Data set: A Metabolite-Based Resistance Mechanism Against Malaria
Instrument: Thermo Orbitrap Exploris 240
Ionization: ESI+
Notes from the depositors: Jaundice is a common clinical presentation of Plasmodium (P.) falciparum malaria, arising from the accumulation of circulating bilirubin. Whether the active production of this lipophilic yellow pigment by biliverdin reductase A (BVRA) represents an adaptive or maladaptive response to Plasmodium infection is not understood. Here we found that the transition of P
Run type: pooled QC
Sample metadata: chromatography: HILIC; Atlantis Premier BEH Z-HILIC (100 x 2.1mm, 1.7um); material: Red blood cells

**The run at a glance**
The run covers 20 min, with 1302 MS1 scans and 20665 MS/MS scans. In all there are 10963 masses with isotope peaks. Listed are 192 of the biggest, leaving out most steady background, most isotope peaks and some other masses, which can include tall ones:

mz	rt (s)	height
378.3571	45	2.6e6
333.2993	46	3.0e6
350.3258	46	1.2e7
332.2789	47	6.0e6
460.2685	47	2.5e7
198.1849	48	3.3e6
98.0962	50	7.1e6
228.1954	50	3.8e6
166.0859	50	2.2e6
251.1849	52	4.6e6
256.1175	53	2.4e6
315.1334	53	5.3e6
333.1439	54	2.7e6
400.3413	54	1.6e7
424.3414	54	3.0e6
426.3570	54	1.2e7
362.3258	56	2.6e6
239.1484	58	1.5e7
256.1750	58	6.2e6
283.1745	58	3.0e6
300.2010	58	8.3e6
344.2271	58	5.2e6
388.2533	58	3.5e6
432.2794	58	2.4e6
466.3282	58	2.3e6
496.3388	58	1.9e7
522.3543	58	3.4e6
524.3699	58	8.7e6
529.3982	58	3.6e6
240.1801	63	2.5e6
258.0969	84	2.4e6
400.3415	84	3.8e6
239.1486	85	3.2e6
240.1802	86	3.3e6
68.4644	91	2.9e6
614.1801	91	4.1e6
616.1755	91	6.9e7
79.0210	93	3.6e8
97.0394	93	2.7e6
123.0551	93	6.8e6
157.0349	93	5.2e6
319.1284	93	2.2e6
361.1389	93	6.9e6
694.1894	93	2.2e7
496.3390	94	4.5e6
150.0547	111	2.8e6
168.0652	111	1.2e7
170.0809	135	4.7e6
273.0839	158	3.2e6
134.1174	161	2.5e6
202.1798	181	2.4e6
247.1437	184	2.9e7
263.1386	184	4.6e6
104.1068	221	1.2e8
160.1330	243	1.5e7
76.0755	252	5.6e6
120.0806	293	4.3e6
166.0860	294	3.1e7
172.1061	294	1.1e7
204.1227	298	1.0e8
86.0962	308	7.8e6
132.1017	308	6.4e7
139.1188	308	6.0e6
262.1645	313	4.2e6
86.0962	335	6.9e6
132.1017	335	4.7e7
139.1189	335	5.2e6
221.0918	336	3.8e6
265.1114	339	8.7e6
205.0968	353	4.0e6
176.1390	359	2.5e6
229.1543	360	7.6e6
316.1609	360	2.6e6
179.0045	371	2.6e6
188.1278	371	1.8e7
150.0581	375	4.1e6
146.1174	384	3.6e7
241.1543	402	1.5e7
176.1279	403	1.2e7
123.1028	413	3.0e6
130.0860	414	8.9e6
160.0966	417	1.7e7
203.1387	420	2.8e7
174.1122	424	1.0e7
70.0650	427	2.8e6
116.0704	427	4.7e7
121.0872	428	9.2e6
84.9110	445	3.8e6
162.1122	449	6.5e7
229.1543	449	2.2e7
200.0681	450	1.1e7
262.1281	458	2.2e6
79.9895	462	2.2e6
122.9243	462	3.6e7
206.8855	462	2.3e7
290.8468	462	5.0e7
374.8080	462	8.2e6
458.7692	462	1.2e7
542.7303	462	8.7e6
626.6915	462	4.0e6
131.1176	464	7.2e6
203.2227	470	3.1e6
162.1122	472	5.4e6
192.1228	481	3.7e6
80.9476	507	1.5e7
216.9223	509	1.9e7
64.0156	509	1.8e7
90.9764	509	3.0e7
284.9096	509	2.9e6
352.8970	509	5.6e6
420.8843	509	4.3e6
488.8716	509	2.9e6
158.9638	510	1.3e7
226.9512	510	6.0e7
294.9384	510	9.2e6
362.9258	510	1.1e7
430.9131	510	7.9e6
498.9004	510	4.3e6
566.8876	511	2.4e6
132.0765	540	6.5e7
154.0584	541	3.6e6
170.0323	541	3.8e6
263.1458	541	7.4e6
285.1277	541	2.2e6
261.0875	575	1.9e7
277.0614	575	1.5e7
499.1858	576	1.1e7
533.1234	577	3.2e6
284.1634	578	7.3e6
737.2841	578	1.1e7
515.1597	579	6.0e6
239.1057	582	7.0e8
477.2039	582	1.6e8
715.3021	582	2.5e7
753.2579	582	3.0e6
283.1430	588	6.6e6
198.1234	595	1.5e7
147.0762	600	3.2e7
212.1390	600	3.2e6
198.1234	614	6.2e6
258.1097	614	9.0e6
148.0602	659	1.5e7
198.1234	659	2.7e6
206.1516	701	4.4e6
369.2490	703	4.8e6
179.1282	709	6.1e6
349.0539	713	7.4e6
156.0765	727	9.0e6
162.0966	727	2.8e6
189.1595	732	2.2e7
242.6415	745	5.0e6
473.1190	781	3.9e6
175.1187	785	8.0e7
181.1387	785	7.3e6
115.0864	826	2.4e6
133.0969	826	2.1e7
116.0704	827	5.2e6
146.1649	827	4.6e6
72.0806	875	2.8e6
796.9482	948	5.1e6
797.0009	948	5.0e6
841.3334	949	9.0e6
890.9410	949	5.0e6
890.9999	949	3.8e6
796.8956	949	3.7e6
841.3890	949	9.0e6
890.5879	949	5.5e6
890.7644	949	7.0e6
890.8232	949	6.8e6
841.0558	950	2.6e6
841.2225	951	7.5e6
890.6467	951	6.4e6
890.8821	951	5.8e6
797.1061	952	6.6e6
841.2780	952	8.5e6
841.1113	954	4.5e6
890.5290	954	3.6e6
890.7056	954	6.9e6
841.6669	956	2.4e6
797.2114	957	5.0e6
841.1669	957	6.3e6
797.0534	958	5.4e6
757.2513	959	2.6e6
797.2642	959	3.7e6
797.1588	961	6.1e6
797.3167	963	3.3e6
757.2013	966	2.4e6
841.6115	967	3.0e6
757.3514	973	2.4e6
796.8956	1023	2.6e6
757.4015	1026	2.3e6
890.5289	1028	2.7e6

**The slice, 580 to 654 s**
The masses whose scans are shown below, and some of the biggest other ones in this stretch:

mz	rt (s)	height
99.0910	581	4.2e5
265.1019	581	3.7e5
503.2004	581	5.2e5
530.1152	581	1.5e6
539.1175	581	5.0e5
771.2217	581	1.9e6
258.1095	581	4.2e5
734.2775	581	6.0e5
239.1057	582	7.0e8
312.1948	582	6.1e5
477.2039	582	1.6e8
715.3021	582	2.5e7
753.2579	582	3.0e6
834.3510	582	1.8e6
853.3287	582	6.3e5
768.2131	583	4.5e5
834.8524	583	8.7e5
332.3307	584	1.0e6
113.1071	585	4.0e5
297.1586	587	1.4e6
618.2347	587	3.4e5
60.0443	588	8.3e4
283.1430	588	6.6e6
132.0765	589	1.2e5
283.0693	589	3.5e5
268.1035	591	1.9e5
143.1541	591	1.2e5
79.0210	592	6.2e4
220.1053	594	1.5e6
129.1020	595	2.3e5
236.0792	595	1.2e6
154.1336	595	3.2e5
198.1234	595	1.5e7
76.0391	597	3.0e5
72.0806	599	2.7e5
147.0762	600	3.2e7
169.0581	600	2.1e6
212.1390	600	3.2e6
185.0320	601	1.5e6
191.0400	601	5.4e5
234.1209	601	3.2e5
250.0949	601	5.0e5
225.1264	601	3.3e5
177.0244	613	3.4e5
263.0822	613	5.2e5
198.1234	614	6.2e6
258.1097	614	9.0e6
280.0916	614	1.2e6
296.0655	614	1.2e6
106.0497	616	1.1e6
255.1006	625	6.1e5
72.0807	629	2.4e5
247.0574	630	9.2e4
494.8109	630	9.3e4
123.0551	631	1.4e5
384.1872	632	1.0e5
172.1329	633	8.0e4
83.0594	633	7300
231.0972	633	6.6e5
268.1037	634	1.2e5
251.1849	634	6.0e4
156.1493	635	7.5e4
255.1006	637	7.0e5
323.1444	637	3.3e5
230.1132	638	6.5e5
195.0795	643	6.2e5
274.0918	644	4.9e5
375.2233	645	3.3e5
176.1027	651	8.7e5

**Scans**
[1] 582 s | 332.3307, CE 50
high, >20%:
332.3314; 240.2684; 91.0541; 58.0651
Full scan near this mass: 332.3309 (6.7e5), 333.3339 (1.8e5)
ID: Benzyl-dimethyl-tetradecylammonium, CCCCCCCCCCCCCC[N+](C)(C)Cc1ccccc1 or a close isomer (C23H42N, [M]+). Estimated probability 0.96. Likely class: Benzene and substituted derivatives.
Fragment ions: 332.3314 C23H42N+ precursor | 240.2684 C16H34N+ loss of C7H8 | 91.0541 C7H7+ | 58.0651 C3H8N+

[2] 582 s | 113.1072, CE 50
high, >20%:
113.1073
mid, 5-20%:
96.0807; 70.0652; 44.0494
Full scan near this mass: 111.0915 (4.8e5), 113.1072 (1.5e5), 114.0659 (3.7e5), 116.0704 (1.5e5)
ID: The ion is C6H13N2+. Estimated probability 1.00.
Possible structures for C6H12N2 [M+H]+ (probability): 2,4,5-trimethyl-2,3-dihydro-1H-imidazole, CC1=C(C)NC(C)N1 (6%) | 5,6-dimethyl-1,2,3,6-tetrahydropyrazine, CC1=NCCNC1C (6%) | 1,2,3,6,7,8-hexahydro-1,4-diazocine, C1=NCCNCCC1 (6%) | 1-[(2R)-pyrrolidin-2-yl]ethanimine, CC(=N)C1CCCN1 (3%) | other (79%)
Fragment ions: 113.1073 C6H13N2+ precursor | 96.0807 C6H10N+ loss of NH3 | 70.0652 C4H8N+ loss of C2H5N | 44.0494 C2H6N+ loss of C4H7N

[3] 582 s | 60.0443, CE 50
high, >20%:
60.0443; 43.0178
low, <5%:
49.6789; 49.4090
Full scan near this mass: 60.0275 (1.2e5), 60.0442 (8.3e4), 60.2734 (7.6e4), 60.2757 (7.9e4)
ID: The ion is C2H6NO+. A better scan would help confirm this. Estimated probability 0.98. The spectrum may be mixed.
Fragment ions: 60.0443 C2H6NO+ precursor | 43.0178 C2H3O+ loss of NH3

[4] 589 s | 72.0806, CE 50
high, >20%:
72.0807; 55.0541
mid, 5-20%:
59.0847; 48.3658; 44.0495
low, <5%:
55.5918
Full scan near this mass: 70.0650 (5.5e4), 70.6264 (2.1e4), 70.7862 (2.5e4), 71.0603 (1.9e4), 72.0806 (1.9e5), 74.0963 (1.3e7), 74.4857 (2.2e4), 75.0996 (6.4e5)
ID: Likely formula C4H9N ([M+H]+, ion C4H10N+). Estimated probability 0.88.
Possible structures for C4H9N [M+H]+ (probability): Pyrrolidine, C1CCNC1 (18%) | N-methylprop-1-en-2-amine, C=C(C)NC (4%) | but-1-en-2-amine, C=C(N)CC (4%) | other (74%)
Fragment ions: 72.0807 C4H10N+ precursor | 55.0541 C4H7+ loss of NH3 | 44.0495 C2H6N+ loss of C2H4

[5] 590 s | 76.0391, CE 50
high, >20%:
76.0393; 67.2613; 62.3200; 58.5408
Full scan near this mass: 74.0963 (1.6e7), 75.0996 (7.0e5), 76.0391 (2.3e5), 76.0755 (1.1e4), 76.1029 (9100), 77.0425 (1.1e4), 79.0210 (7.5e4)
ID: Ion formula probably C2H6NO2+. A better scan would help confirm this.

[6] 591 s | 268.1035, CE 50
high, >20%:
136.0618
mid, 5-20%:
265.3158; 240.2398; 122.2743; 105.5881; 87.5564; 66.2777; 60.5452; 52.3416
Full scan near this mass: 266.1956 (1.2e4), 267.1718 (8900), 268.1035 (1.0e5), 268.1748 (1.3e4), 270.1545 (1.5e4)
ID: Likely formula C10H13N5O4 ([M+H]+, ion C10H14N5O4+). Estimated probability 0.72.
Possible structures for C10H13N5O4 [M+H]+ (probability): 2-(hydroxymethyl)-5-(2-imino-1H-purin-9-yl)oxolane-3,4-diol, N=c1nc2c(c[nH]1)ncn2C1OC(CO)C(O)C1O (16%) | Adenosine, Nc1ncnc2c1ncn2C1OC(CO)C(O)C1O (5%) | 2-(6-aminopurin-9-yl)oxane-3,4,5-triol, Nc1ncnc2c1ncn2C1OCC(O)C(O)C1O (5%) | other (74%)
Fragment ions: 136.0618 C5H6N5+

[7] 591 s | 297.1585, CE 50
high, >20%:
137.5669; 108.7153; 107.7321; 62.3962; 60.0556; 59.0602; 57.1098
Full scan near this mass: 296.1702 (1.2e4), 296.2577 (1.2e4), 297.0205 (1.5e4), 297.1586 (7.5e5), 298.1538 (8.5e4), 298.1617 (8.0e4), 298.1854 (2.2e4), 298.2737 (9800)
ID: Ion formula probably C18H21N2O2+. A better scan would help confirm this. Some main peaks are unassigned, so the spectrum may be mixed.

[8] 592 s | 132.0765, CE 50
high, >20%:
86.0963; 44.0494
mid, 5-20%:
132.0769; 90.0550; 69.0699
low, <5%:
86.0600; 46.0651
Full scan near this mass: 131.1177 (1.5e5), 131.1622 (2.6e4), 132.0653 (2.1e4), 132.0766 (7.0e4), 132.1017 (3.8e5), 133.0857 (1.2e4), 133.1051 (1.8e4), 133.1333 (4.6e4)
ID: The ion is C4H10N3O2+. Some main peaks are unassigned, so the spectrum may be mixed. The spectrum may be mixed.

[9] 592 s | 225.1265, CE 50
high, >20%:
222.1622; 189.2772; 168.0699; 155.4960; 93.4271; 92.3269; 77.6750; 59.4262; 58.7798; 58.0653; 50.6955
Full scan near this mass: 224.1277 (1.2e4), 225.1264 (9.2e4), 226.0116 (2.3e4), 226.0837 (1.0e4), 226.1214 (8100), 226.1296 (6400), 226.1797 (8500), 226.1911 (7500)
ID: The ion is C8H21N2O3S+. A better scan would help confirm this. Some main peaks are unassigned, so the spectrum may be mixed.

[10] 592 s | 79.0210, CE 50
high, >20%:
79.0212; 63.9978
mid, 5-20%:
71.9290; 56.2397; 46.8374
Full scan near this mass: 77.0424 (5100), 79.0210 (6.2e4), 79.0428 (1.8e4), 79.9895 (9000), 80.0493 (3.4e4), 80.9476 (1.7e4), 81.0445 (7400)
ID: The ion is C2H7OS+. A better scan would help confirm this.

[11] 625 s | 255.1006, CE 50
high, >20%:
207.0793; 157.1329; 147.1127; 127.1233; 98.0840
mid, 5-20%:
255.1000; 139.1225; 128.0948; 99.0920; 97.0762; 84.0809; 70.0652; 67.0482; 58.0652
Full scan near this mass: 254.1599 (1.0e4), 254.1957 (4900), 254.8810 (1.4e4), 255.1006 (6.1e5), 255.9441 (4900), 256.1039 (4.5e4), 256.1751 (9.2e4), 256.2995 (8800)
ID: Ion formula probably C8H19N2O5S+. Estimated probability 0.61.
Possible structures for C8H18N2O5S [M+H]+ (probability): O=S(=O)(O)CC[N+]1([O-])CCN(CCO)CC1 (in silico) (16%) | other (84%)
Fragment ions: 255.1000 C8H19N2O5S+ precursor | 207.0793 C7H15N2O3S+ loss of CH4O2 | 157.1329 C8H17N2O+ loss of H2O4S | 147.1127 C6H15N2O2+ | 139.1225 C8H15N2+ | 127.1233 C7H15N2+ | 99.0920 C5H11N2+ | 97.0762 C5H9N2+ | 84.0809 C5H10N+ | 70.0652 C4H8N+ | 58.0652 C3H8N+

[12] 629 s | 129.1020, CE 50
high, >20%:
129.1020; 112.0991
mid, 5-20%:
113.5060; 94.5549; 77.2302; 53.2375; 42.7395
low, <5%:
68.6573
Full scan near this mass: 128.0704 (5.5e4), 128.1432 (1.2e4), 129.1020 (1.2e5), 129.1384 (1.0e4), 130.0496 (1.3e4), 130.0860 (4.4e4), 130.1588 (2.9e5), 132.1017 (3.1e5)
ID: The ion is C6H13N2O+. A better scan would help confirm this. Estimated probability 0.98.
Possible structures for C6H12N2O [M+H]+ (probability): CCC1=NCCCN1O (6%) | 1-ethyl-3-hydroxy-2-methyl-2H-imidazole, CCN1C=CN(O)C1C (5%) | 1-oxido-4-aza-1-azoniabicyclo[2.2.2]octane, [O-][N+]12CCN(CC1)CC2 (5%) | CCN1CCCC1=NO (in silico) (4%) | other (80%)

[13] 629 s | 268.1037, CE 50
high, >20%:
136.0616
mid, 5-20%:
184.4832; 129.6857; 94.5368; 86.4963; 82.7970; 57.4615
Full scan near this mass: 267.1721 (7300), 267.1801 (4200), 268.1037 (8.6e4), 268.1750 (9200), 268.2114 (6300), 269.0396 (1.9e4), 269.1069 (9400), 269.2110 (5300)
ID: The ion is C10H14N5O4+. A better scan would help confirm this. Estimated probability 0.96.
Possible structures for C10H13N5O4 [M+H]+ (probability): 2-(hydroxymethyl)-5-(2-imino-1H-purin-9-yl)oxolane-3,4-diol, N=c1nc2c(c[nH]1)ncn2C1OC(CO)C(O)C1O (14%) | Adenosine, Nc1ncnc2c1ncn2C1OC(CO)C(O)C1O (5%) | 2-(6-aminopurin-9-yl)oxane-3,4,5-triol, Nc1ncnc2c1ncn2C1OCC(O)C(O)C1O (4%) | other (77%)
Fragment ions: 136.0616 C5H6N5+

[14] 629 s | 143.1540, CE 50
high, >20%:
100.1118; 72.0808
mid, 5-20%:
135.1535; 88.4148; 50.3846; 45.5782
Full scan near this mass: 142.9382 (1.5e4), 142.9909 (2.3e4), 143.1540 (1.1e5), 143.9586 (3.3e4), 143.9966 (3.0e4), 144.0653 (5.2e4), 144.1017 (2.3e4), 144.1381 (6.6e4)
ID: The ion is C8H19N2+. Estimated probability 1.00.
Fragment ions: 100.1118 C6H14N+ loss of C2H5N | 72.0808 C4H10N+ loss of C4H9N

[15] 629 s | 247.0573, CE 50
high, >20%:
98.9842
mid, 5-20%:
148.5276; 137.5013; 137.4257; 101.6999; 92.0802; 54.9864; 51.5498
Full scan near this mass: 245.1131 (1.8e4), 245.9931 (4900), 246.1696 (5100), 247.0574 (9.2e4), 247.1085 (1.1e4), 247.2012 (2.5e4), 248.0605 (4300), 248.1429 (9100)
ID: Likely formula C6H15O8P ([M+H]+, ion C6H16O8P+). Some main peaks are unassigned, so the spectrum may be mixed.

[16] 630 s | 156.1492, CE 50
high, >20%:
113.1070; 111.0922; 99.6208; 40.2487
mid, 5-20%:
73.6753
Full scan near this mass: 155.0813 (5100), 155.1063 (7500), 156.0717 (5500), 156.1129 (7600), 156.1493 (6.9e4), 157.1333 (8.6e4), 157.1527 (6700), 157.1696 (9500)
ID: The ion is C8H18N3+. Estimated probability 1.00.
Fragment ions: 113.1070 C6H13N2+ loss of C2H5N | 111.0922 C6H11N2+ loss of C2H7N

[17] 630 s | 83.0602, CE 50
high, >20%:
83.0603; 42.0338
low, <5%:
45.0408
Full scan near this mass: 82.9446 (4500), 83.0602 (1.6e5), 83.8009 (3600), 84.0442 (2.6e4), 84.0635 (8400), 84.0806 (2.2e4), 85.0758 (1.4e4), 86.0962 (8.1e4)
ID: The ion is C4H7N2+. A better scan would help confirm this. Estimated probability 0.97.
Fragment ions: 83.0603 C4H7N2+ precursor | 42.0338 C2H4N+ loss of C2H3N

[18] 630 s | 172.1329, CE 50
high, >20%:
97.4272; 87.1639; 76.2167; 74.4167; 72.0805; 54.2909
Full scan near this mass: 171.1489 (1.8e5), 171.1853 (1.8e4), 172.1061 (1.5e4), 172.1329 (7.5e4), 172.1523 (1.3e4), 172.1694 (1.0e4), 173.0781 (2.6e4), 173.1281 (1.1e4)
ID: The ion is C9H18NO2+. A better scan would help confirm this. Some main peaks are unassigned, so the spectrum may be mixed.

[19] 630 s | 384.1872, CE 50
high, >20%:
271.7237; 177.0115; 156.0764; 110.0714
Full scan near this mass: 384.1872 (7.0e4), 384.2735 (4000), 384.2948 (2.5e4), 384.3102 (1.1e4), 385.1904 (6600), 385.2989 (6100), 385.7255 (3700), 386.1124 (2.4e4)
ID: Ion formula probably C16H26N5O6+. Estimated probability 0.51.
Possible structures for C16H25N5O6 [M+H]+ (probability): CC(C)(C)OC(=O)NC(Cc1cnc[nH]1)C(=O)NC(CCC(N)=O)C(=O)O (in silico) (10%) | other (90%)
Fragment ions: 156.0764 C6H10N3O2+ | 110.0714 C5H8N3+

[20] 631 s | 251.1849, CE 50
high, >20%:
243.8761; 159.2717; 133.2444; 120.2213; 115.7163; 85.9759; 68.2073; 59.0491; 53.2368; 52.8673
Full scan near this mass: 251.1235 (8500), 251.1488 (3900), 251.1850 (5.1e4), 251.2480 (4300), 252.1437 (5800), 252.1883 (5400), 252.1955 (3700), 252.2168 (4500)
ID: Ion formula probably C12H27O5+. Some main peaks are unassigned, so the spectrum may be mixed.

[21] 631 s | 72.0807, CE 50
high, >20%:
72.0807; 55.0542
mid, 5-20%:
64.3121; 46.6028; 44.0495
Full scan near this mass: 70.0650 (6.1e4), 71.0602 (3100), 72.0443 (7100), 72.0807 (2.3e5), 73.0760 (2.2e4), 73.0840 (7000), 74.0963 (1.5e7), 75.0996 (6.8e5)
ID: Likely formula C4H9N ([M+H]+, ion C4H10N+). Estimated probability 0.88.
Possible structures (probability): Pyrrolidine, C1CCNC1 as [M+H]+ (22%) | 1-aminobutan-2-ol, CCC(O)CN as [M+H-H2O]+ (3%) | other (75%)
Fragment ions: 72.0807 C4H10N+ precursor | 55.0542 C4H7+ loss of NH3 | 44.0495 C2H6N+ loss of C2H4

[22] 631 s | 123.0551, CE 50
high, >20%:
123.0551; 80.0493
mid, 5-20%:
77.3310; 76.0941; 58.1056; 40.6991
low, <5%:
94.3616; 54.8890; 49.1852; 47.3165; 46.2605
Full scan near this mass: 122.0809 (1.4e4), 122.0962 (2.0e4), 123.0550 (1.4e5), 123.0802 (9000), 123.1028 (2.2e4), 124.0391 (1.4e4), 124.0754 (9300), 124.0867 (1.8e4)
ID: The ion is C6H7N2O+. A better scan would help confirm this.

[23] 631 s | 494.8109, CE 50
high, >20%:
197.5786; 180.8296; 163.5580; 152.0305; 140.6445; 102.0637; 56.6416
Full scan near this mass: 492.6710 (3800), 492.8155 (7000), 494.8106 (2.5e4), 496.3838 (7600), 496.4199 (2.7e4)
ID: Reads as inorganic or metal-containing ion. A better scan would help confirm this. Estimated probability 0.78.

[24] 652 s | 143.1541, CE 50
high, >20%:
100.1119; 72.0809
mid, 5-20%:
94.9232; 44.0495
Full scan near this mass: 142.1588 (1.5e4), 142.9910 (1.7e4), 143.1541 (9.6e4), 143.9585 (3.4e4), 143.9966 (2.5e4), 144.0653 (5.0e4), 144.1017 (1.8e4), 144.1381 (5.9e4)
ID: The ion is C8H19N2+. Estimated probability 0.99.
Fragment ions: 100.1119 C6H14N+ loss of C2H5N | 72.0809 C4H10N+ loss of C4H9N | 44.0495 C2H6N+ loss of C6H13N

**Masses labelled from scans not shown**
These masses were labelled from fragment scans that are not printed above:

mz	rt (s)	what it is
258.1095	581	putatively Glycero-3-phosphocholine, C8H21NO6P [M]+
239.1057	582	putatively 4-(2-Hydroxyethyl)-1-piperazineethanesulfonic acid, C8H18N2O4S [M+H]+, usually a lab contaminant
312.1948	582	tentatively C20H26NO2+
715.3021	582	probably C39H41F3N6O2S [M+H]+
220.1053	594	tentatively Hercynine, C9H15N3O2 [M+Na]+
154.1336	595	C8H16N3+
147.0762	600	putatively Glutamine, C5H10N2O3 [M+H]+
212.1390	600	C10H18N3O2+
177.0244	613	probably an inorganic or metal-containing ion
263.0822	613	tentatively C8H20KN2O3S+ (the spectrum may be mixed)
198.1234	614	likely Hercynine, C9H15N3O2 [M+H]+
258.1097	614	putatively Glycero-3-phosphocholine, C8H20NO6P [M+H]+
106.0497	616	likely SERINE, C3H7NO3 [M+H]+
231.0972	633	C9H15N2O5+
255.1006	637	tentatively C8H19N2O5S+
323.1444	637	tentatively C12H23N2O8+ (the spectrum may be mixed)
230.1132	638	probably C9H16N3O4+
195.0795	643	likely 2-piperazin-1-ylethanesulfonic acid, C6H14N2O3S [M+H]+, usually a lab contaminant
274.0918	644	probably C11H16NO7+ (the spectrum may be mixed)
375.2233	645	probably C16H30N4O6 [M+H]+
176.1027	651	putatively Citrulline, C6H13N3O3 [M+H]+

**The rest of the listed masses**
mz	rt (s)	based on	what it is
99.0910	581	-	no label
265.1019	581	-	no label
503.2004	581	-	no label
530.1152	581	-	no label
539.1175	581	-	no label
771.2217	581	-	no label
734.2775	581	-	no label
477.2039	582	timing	probably [2M+H]+ of the molecule that gives 239.1057 (C8H18N2O4S), usually a lab contaminant
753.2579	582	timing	probably [M+K]+ of the molecule that gives 715.3021 (C39H41F3N6O2S)
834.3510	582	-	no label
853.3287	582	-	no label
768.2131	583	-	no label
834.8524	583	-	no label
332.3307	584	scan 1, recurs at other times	Benzyl-dimethyl-tetradecylammonium or an isomer, C23H42N [M]+, usually a lab contaminant (perhaps background, or a peak's tail)
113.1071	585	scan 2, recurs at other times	C6H13N2+ (perhaps background, or a peak's tail)
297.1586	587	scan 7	tentatively C18H21N2O2+ (the spectrum may be mixed)
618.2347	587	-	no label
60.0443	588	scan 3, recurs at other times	probably C2H6NO+ (the spectrum may be mixed) (perhaps background, or a peak's tail)
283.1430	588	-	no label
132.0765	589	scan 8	probably C4H10N3O2+ (the spectrum may be mixed)
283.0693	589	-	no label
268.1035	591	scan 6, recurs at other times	probably C10H13N5O4 [M+H]+ (perhaps background, or a peak's tail)
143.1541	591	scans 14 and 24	C8H19N2+
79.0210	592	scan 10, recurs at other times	probably C2H7OS+ (perhaps background, or a peak's tail)
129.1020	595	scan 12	probably C6H13N2O+
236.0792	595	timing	probably [M+K]+ of the molecule that gives 220.1053 (tentatively Hercynine)
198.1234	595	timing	probably [M+H]+ of the molecule that gives 220.1053 (tentatively Hercynine)
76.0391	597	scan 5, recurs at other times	tentatively C2H6NO2+ (perhaps background, or a peak's tail)
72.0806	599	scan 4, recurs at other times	probably C4H9N [M+H]+ (perhaps background, or a peak's tail)
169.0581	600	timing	probably [M+Na]+ of the molecule that gives 147.0762 (putatively Glutamine)
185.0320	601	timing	probably [M+K]+ of the molecule that gives 147.0762 (putatively Glutamine)
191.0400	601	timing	probably [M+2Na-H]+ of the molecule that gives 147.0762 (putatively Glutamine)
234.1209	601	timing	probably [M+Na]+ of the molecule that gives 212.1390 (C10H17N3O2)
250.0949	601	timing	probably [M+K]+ of the molecule that gives 212.1390 (C10H17N3O2)
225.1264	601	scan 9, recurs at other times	probably C8H21N2O3S+ (the spectrum may be mixed) (perhaps background, or a peak's tail)
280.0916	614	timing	probably [M+Na]+ of the molecule that gives 258.1097 (putatively Glycero-3-phosphocholine)
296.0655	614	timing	probably [M+K]+ of the molecule that gives 258.1097 (putatively Glycero-3-phosphocholine)
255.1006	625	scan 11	tentatively C8H19N2O5S+
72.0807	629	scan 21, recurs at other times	probably C4H9N [M+H]+ (perhaps background, or a peak's tail)
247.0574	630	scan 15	probably C6H15O8P [M+H]+ (the spectrum may be mixed)
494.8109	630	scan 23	probably an inorganic or metal-containing ion
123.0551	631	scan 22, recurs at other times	probably C6H7N2O+ (perhaps background, or a peak's tail)
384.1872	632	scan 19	tentatively C16H26N5O6+
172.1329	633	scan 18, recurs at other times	probably C9H18NO2+ (the spectrum may be mixed) (perhaps background, or a peak's tail)
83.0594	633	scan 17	probably C4H7N2+
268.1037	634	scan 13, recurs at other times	probably C10H14N5O4+ (perhaps background, or a peak's tail)
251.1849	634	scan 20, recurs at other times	tentatively C12H27O5+ (the spectrum may be mixed) (perhaps background, or a peak's tail)
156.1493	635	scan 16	C8H18N3+

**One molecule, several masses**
- At 582 s, 2 masses probably come from one molecule, putatively 4-(2-Hydroxyethyl)-1-piperazineethanesulfonic acid (C8H18N2O4S), usually a lab contaminant: 239.1057 [M+H]+ and 477.2039 [2M+H]+.
- At 582 s, 2 masses probably come from one molecule, C39H41F3N6O2S: 715.3021 [M+H]+ and 753.2579 [M+K]+.
- At 594 s, 3 masses probably come from one molecule, tentatively Hercynine (C9H15N3O2): 220.1053 [M+Na]+, 198.1234 [M+H]+ and 236.0792 [M+K]+.
- At 600 s, 4 masses probably come from one molecule, putatively Glutamine (C5H10N2O3): 147.0762 [M+H]+, 169.0581 [M+Na]+, 185.0320 [M+K]+ and 191.0400 [M+2Na-H]+.
- At 600 s, 3 masses probably come from one molecule, C10H17N3O2: 212.1390 [M+H]+, 234.1209 [M+Na]+ and 250.0949 [M+K]+.
- At 614 s, 3 masses probably come from one molecule, putatively Glycero-3-phosphocholine (C8H20NO6P): 258.1097 [M+H]+, 280.0916 [M+Na]+ and 296.0655 [M+K]+.